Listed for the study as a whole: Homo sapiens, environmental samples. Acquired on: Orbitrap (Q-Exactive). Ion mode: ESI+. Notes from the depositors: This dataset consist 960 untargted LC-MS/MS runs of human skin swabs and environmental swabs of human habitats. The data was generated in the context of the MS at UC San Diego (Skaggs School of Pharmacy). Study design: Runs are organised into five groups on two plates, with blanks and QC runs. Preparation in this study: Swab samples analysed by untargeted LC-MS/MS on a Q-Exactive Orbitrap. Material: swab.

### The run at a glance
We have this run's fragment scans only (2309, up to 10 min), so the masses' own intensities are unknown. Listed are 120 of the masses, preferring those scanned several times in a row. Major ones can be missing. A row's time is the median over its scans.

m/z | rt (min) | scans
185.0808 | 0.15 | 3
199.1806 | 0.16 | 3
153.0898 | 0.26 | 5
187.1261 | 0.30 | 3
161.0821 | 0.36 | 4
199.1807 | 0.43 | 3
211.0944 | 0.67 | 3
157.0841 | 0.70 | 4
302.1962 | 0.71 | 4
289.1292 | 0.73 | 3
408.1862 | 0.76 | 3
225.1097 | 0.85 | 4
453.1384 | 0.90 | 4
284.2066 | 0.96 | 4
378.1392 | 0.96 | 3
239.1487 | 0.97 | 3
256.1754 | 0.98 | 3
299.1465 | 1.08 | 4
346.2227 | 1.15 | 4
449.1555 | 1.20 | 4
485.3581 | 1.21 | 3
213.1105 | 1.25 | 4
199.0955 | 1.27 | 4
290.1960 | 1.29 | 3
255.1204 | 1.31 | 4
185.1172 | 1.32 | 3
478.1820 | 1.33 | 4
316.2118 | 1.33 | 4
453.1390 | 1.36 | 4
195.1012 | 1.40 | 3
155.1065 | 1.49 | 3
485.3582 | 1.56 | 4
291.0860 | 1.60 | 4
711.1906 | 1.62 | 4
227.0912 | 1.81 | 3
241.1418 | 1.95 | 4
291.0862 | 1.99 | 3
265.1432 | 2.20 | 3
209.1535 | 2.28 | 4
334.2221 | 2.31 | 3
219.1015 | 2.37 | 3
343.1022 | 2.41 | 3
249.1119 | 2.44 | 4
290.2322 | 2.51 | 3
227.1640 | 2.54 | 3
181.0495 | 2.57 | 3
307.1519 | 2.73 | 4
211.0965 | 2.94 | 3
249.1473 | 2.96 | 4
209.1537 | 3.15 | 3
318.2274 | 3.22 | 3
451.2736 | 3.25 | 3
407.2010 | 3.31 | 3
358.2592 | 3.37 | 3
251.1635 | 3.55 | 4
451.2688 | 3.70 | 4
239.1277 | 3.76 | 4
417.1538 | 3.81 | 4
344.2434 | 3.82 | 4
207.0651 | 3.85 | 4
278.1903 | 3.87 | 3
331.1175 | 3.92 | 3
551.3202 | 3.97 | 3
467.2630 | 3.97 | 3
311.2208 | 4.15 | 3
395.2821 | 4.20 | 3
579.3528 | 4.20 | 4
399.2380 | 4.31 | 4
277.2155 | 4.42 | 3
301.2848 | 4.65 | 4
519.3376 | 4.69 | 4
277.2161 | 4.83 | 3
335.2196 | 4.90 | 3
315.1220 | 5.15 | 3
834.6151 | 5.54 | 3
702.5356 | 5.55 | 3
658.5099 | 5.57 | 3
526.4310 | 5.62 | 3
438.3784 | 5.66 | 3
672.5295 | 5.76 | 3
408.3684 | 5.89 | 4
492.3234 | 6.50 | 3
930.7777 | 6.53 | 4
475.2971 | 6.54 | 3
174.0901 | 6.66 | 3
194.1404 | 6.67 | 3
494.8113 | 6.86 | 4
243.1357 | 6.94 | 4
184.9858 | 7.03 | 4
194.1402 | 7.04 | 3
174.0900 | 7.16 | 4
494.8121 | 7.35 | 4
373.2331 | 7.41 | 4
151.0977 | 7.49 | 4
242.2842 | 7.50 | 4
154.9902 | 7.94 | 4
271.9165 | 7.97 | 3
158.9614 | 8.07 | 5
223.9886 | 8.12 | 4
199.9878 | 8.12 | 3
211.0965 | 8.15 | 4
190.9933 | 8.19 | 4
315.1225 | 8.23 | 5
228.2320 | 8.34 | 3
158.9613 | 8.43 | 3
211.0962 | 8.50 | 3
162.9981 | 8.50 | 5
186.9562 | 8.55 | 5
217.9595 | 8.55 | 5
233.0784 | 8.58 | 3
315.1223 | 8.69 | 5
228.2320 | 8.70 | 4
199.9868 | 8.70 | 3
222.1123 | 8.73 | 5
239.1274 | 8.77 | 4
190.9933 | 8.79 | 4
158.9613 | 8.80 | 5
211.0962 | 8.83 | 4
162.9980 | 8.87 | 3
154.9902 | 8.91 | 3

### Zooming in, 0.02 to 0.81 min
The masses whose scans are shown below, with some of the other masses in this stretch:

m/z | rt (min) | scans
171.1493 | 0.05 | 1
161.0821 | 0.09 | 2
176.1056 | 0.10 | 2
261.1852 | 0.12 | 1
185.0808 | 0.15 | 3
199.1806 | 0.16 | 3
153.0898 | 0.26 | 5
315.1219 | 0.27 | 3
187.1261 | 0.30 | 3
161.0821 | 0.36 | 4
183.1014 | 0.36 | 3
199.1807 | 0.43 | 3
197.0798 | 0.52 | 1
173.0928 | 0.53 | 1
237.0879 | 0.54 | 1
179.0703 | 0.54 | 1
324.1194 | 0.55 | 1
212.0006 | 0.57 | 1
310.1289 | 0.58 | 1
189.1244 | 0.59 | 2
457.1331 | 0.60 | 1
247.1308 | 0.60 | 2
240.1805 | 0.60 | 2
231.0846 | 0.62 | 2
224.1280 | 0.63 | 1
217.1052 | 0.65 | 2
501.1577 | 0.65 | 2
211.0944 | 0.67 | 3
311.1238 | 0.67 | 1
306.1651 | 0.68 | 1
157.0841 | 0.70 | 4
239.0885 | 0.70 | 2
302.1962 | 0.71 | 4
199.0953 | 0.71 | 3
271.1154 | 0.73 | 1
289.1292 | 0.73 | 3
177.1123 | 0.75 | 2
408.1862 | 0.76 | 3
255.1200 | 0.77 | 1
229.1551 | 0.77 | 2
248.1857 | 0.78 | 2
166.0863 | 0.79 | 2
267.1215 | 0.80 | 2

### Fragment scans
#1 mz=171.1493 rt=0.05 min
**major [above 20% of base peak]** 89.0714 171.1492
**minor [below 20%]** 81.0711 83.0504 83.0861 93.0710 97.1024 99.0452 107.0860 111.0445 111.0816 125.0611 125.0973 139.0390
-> Likely formula C9H18N2O ([M+H]+, ion C9H19N2O+). (p = 0.90).
Peaks:
171.1492 = C9H19N2O+ precursor
107.0860 = C8H11+
89.0714 = C3H9N2O+ (loss of C6H10)
83.0861 = C6H11+ (loss of C3H8N2O)
Chance of each structure for C9H18N2O [M+H]+:
3-Cyclohexyl-1,1-dimethylurea, CN(C)C(=O)NC1CCCCC1 (0.25)
1-Cyclohexyl-3-ethylurea, CCNC(=O)NC1CCCCC1 (0.05)
other (0.70)

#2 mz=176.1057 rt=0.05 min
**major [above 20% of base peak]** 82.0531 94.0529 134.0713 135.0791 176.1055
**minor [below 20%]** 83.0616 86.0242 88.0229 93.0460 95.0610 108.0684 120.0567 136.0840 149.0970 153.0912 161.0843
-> Small ions: 134.0713 C7H8N3+.

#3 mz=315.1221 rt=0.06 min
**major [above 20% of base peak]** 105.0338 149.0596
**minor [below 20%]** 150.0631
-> [M+H]+ of C18H18O5; probably Diethylene glycol dibenzoate, O=C(OCCOCCOC(=O)c1ccccc1)c1ccccc1 or a near isomer. (p = 0.89).
Peaks:
149.0596 = C9H9O2+
105.0338 = C7H5O+
Chance of each structure for C18H18O5 [M+H]+:
Diethylene glycol dibenzoate, O=C(OCCOCCOC(=O)c1ccccc1)c1ccccc1 (0.42)
other (0.58)

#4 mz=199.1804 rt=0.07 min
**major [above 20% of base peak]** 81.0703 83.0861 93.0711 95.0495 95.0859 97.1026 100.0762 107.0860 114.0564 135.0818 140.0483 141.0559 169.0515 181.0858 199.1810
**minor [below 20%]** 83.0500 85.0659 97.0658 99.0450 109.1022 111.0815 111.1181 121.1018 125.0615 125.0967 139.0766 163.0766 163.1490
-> The ion is C11H23N2O+. This ion alone may not settle the call.

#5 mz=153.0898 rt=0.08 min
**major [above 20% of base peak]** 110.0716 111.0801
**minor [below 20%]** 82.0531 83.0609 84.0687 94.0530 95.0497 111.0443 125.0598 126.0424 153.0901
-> Likely formula C9H12O2 ([M+H]+, ion C9H13O2+).

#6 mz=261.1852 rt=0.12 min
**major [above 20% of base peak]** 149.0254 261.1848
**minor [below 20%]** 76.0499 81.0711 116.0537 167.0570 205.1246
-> Best ion formula, uncertain: C17H25O2+. This scan alone may not settle the call.

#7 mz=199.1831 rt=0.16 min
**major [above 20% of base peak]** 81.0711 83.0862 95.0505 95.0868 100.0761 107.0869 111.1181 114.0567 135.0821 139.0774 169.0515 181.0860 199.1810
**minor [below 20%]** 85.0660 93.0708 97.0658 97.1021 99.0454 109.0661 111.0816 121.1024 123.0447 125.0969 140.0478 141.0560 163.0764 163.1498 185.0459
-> Small ions: 83.0862 C6H11+.

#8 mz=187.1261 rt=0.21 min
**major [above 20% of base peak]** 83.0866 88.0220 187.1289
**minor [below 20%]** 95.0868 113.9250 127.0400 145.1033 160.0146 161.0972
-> Tentative formulas, best first: C9H19N2S+, score 0.37.

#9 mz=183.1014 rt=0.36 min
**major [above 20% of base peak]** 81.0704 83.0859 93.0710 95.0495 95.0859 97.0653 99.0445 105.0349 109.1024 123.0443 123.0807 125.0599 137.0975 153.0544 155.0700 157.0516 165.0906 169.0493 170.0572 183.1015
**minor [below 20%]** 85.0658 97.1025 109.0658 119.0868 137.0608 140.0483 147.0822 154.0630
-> Likely formula C10H14O3 ([M+H]+, ion C10H15O3+). (p = 0.85).
Peaks:
183.1015 = C10H15O3+ precursor
165.0906 = C10H13O2+ (loss of H2O)
155.0700 = C8H11O3+ (loss of C2H4)
154.0630 = C8H10O3+•
153.0544 = C8H9O3+ (loss of C2H6)
125.0599 = C7H9O2+ (loss of C3H6O)
123.0443 = C7H7O2+ (loss of C3H8O)
109.0658 = C7H9O+ (loss of C3H6O2)
99.0445 = C5H7O2+ (loss of C5H8O)
97.0653 = C6H9O+ (loss of C4H6O2)
95.0859 = C7H11+ (loss of C3H4O3)
95.0495 = C6H7O+ (loss of C4H8O2)
85.0658 = C5H9O+ (loss of C5H6O2)
83.0859 = C6H11+
81.0704 = C6H9+

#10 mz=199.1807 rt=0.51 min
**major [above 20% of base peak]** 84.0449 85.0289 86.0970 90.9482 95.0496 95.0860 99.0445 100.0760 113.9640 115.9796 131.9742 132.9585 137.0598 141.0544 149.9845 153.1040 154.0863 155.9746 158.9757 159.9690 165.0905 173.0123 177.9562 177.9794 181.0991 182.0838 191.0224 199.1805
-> Best ion formula, uncertain: C11H23N2O+. This ion alone may not settle the call. Some main peaks are unassigned, so the spectrum may be mixed.

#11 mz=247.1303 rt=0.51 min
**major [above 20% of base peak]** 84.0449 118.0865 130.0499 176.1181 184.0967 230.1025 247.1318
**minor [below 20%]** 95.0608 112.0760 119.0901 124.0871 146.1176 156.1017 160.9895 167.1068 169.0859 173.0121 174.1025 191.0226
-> Best ion formula, uncertain: C13H20NaO3+. This ion alone may not settle the call. Some main peaks are unassigned, so the spectrum may be mixed.

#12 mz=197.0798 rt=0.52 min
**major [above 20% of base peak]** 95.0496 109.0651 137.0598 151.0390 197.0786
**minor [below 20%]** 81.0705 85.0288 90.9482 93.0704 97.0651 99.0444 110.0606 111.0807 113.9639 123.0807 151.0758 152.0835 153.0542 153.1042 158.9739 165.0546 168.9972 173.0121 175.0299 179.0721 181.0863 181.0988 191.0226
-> Losses from the precursor: CH4O to 165.0546, C2H6O to 151.0390, C2H4O2 to 137.0598, C3H2O3 to 111.0807. Small ions: 151.0758 C9H11O2+, 111.0807 C7H11O+, 109.0651 C7H9O+, 99.0444 C5H7O2+, 97.0651 C6H9O+, 95.0496 C6H7O+, 93.0704 C7H9+, 85.0288 C4H5O2+, 81.0705 C6H9+.

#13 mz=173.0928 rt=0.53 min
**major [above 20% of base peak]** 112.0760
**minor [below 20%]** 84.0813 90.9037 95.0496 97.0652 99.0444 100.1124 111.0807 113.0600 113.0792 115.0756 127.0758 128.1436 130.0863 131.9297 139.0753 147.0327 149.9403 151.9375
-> Likely formula C7H12N2O3 ([M+H]+, ion C7H13N2O3+). (p = 0.85).
Peaks:
130.0863 = C6H12NO2+ (loss of HNCO)
115.0756 = C6H11O2+ (loss of CH2N2O)
113.0600 = C6H9O2+ (loss of CH4N2O)
112.0760 = C6H10NO+ (loss of CH3NO2)
99.0444 = C5H7O2+ (loss of C2H6N2O)
97.0652 = C6H9O+ (loss of CH4N2O2)
95.0496 = C6H7O+ (loss of CH6N2O2)
84.0813 = C5H10N+ (loss of C2H3NO3)

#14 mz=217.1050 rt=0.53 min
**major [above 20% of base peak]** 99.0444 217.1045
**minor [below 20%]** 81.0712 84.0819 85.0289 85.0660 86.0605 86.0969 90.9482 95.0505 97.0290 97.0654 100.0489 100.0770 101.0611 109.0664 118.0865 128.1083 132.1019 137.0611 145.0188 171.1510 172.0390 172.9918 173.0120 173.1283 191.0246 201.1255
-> Small ions: 86.0969 C5H12N+, 86.0605 C4H8NO+. Possible markers: 86.0969 (leucine or isoleucine immonium).

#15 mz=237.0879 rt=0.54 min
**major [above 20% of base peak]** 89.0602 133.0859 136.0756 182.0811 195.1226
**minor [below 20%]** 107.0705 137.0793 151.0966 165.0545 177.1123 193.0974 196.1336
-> Best ion formula, uncertain: C11H13N2O4+. This scan alone may not settle the call. (p = 0.79).
Peaks:
193.0974 = C10H13N2O2+ (loss of CO2)
182.0811 = C9H12NO3+ (loss of C2HNO)
165.0545 = C9H9O3+ (loss of C2H4N2O)
136.0756 = C8H10NO+
89.0602 = C4H9O2+

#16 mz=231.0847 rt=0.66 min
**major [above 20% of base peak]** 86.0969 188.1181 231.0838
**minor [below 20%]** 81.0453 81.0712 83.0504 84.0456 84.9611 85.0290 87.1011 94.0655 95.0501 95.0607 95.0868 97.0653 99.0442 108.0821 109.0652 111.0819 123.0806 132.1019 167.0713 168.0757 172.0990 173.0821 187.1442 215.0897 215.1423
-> Small ions: 99.0442 C5H7O2+, 95.0607 C5H7N2+, 94.0655 C6H8N+, 81.0453 C4H5N2+.

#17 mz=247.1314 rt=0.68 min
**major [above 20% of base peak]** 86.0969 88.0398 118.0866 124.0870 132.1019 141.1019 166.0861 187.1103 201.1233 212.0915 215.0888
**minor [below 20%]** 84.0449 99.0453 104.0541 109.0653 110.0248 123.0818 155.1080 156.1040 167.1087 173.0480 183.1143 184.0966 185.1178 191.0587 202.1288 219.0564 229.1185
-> Losses from the precursor: C2H4O2 to 187.1103. Small ions: 124.0870 C6H10N3+, 109.0653 C7H9O+, 86.0969 C5H12N+, 84.0449 C4H6NO+. Possible markers: 86.0969 (leucine or isoleucine immonium).

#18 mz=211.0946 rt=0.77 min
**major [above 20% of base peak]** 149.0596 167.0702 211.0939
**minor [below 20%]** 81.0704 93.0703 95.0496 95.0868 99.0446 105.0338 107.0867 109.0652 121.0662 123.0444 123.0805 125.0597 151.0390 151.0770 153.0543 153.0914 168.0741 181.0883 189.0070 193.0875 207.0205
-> Best ion formula, uncertain: C9H16NaO4+. This scan alone may not settle the call.

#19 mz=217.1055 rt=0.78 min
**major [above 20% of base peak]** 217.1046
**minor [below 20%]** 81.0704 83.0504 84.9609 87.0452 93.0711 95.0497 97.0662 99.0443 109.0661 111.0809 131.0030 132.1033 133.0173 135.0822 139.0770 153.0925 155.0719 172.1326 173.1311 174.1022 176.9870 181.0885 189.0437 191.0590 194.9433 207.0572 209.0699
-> Small ions: 99.0443 C5H7O2+, 81.0704 C6H9+.

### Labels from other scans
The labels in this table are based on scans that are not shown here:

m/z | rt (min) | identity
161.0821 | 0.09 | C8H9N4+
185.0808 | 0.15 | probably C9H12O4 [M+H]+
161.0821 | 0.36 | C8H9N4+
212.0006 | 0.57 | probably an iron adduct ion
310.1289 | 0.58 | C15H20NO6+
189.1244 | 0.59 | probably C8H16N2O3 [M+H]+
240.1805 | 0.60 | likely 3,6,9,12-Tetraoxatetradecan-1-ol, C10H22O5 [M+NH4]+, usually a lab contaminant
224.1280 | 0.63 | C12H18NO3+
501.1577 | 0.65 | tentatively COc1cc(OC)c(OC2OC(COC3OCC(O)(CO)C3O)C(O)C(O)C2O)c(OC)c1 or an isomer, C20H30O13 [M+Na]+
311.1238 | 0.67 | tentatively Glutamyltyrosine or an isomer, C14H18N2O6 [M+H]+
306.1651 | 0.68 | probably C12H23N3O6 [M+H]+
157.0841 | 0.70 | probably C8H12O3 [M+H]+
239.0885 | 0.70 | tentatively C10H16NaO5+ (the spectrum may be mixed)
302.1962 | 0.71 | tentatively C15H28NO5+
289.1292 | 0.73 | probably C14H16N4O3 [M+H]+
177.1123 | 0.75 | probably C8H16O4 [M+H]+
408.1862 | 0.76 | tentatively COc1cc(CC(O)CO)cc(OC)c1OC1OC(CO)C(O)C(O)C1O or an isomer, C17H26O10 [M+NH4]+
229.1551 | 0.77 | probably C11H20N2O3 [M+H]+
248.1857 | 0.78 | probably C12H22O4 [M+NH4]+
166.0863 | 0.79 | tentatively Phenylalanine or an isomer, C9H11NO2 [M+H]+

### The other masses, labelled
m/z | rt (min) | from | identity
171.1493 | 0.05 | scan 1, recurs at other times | probably C9H18N2O [M+H]+ (perhaps background, or a peak's tail)
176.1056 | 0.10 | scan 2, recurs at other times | unassigned (perhaps background, or a peak's tail)
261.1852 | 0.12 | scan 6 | tentatively C17H25O2+
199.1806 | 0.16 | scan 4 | probably C11H23N2O+
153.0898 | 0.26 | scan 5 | probably C9H12O2 [M+H]+
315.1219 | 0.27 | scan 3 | likely Diethylene glycol dibenzoate or an isomer, C18H18O5 [M+H]+, usually a lab contaminant
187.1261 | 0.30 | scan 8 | unassigned
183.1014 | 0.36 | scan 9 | probably C10H14O3 [M+H]+
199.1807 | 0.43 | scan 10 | tentatively C11H23N2O+ (the spectrum may be mixed)
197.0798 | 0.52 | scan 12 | unassigned
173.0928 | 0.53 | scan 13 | probably C7H12N2O3 [M+H]+
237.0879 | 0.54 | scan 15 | tentatively C11H13N2O4+
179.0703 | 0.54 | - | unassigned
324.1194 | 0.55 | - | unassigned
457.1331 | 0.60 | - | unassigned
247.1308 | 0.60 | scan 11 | tentatively C13H20NaO3+ (the spectrum may be mixed)
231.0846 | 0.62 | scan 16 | unassigned
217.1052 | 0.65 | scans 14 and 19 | unassigned
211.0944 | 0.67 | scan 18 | tentatively C9H16NaO4+
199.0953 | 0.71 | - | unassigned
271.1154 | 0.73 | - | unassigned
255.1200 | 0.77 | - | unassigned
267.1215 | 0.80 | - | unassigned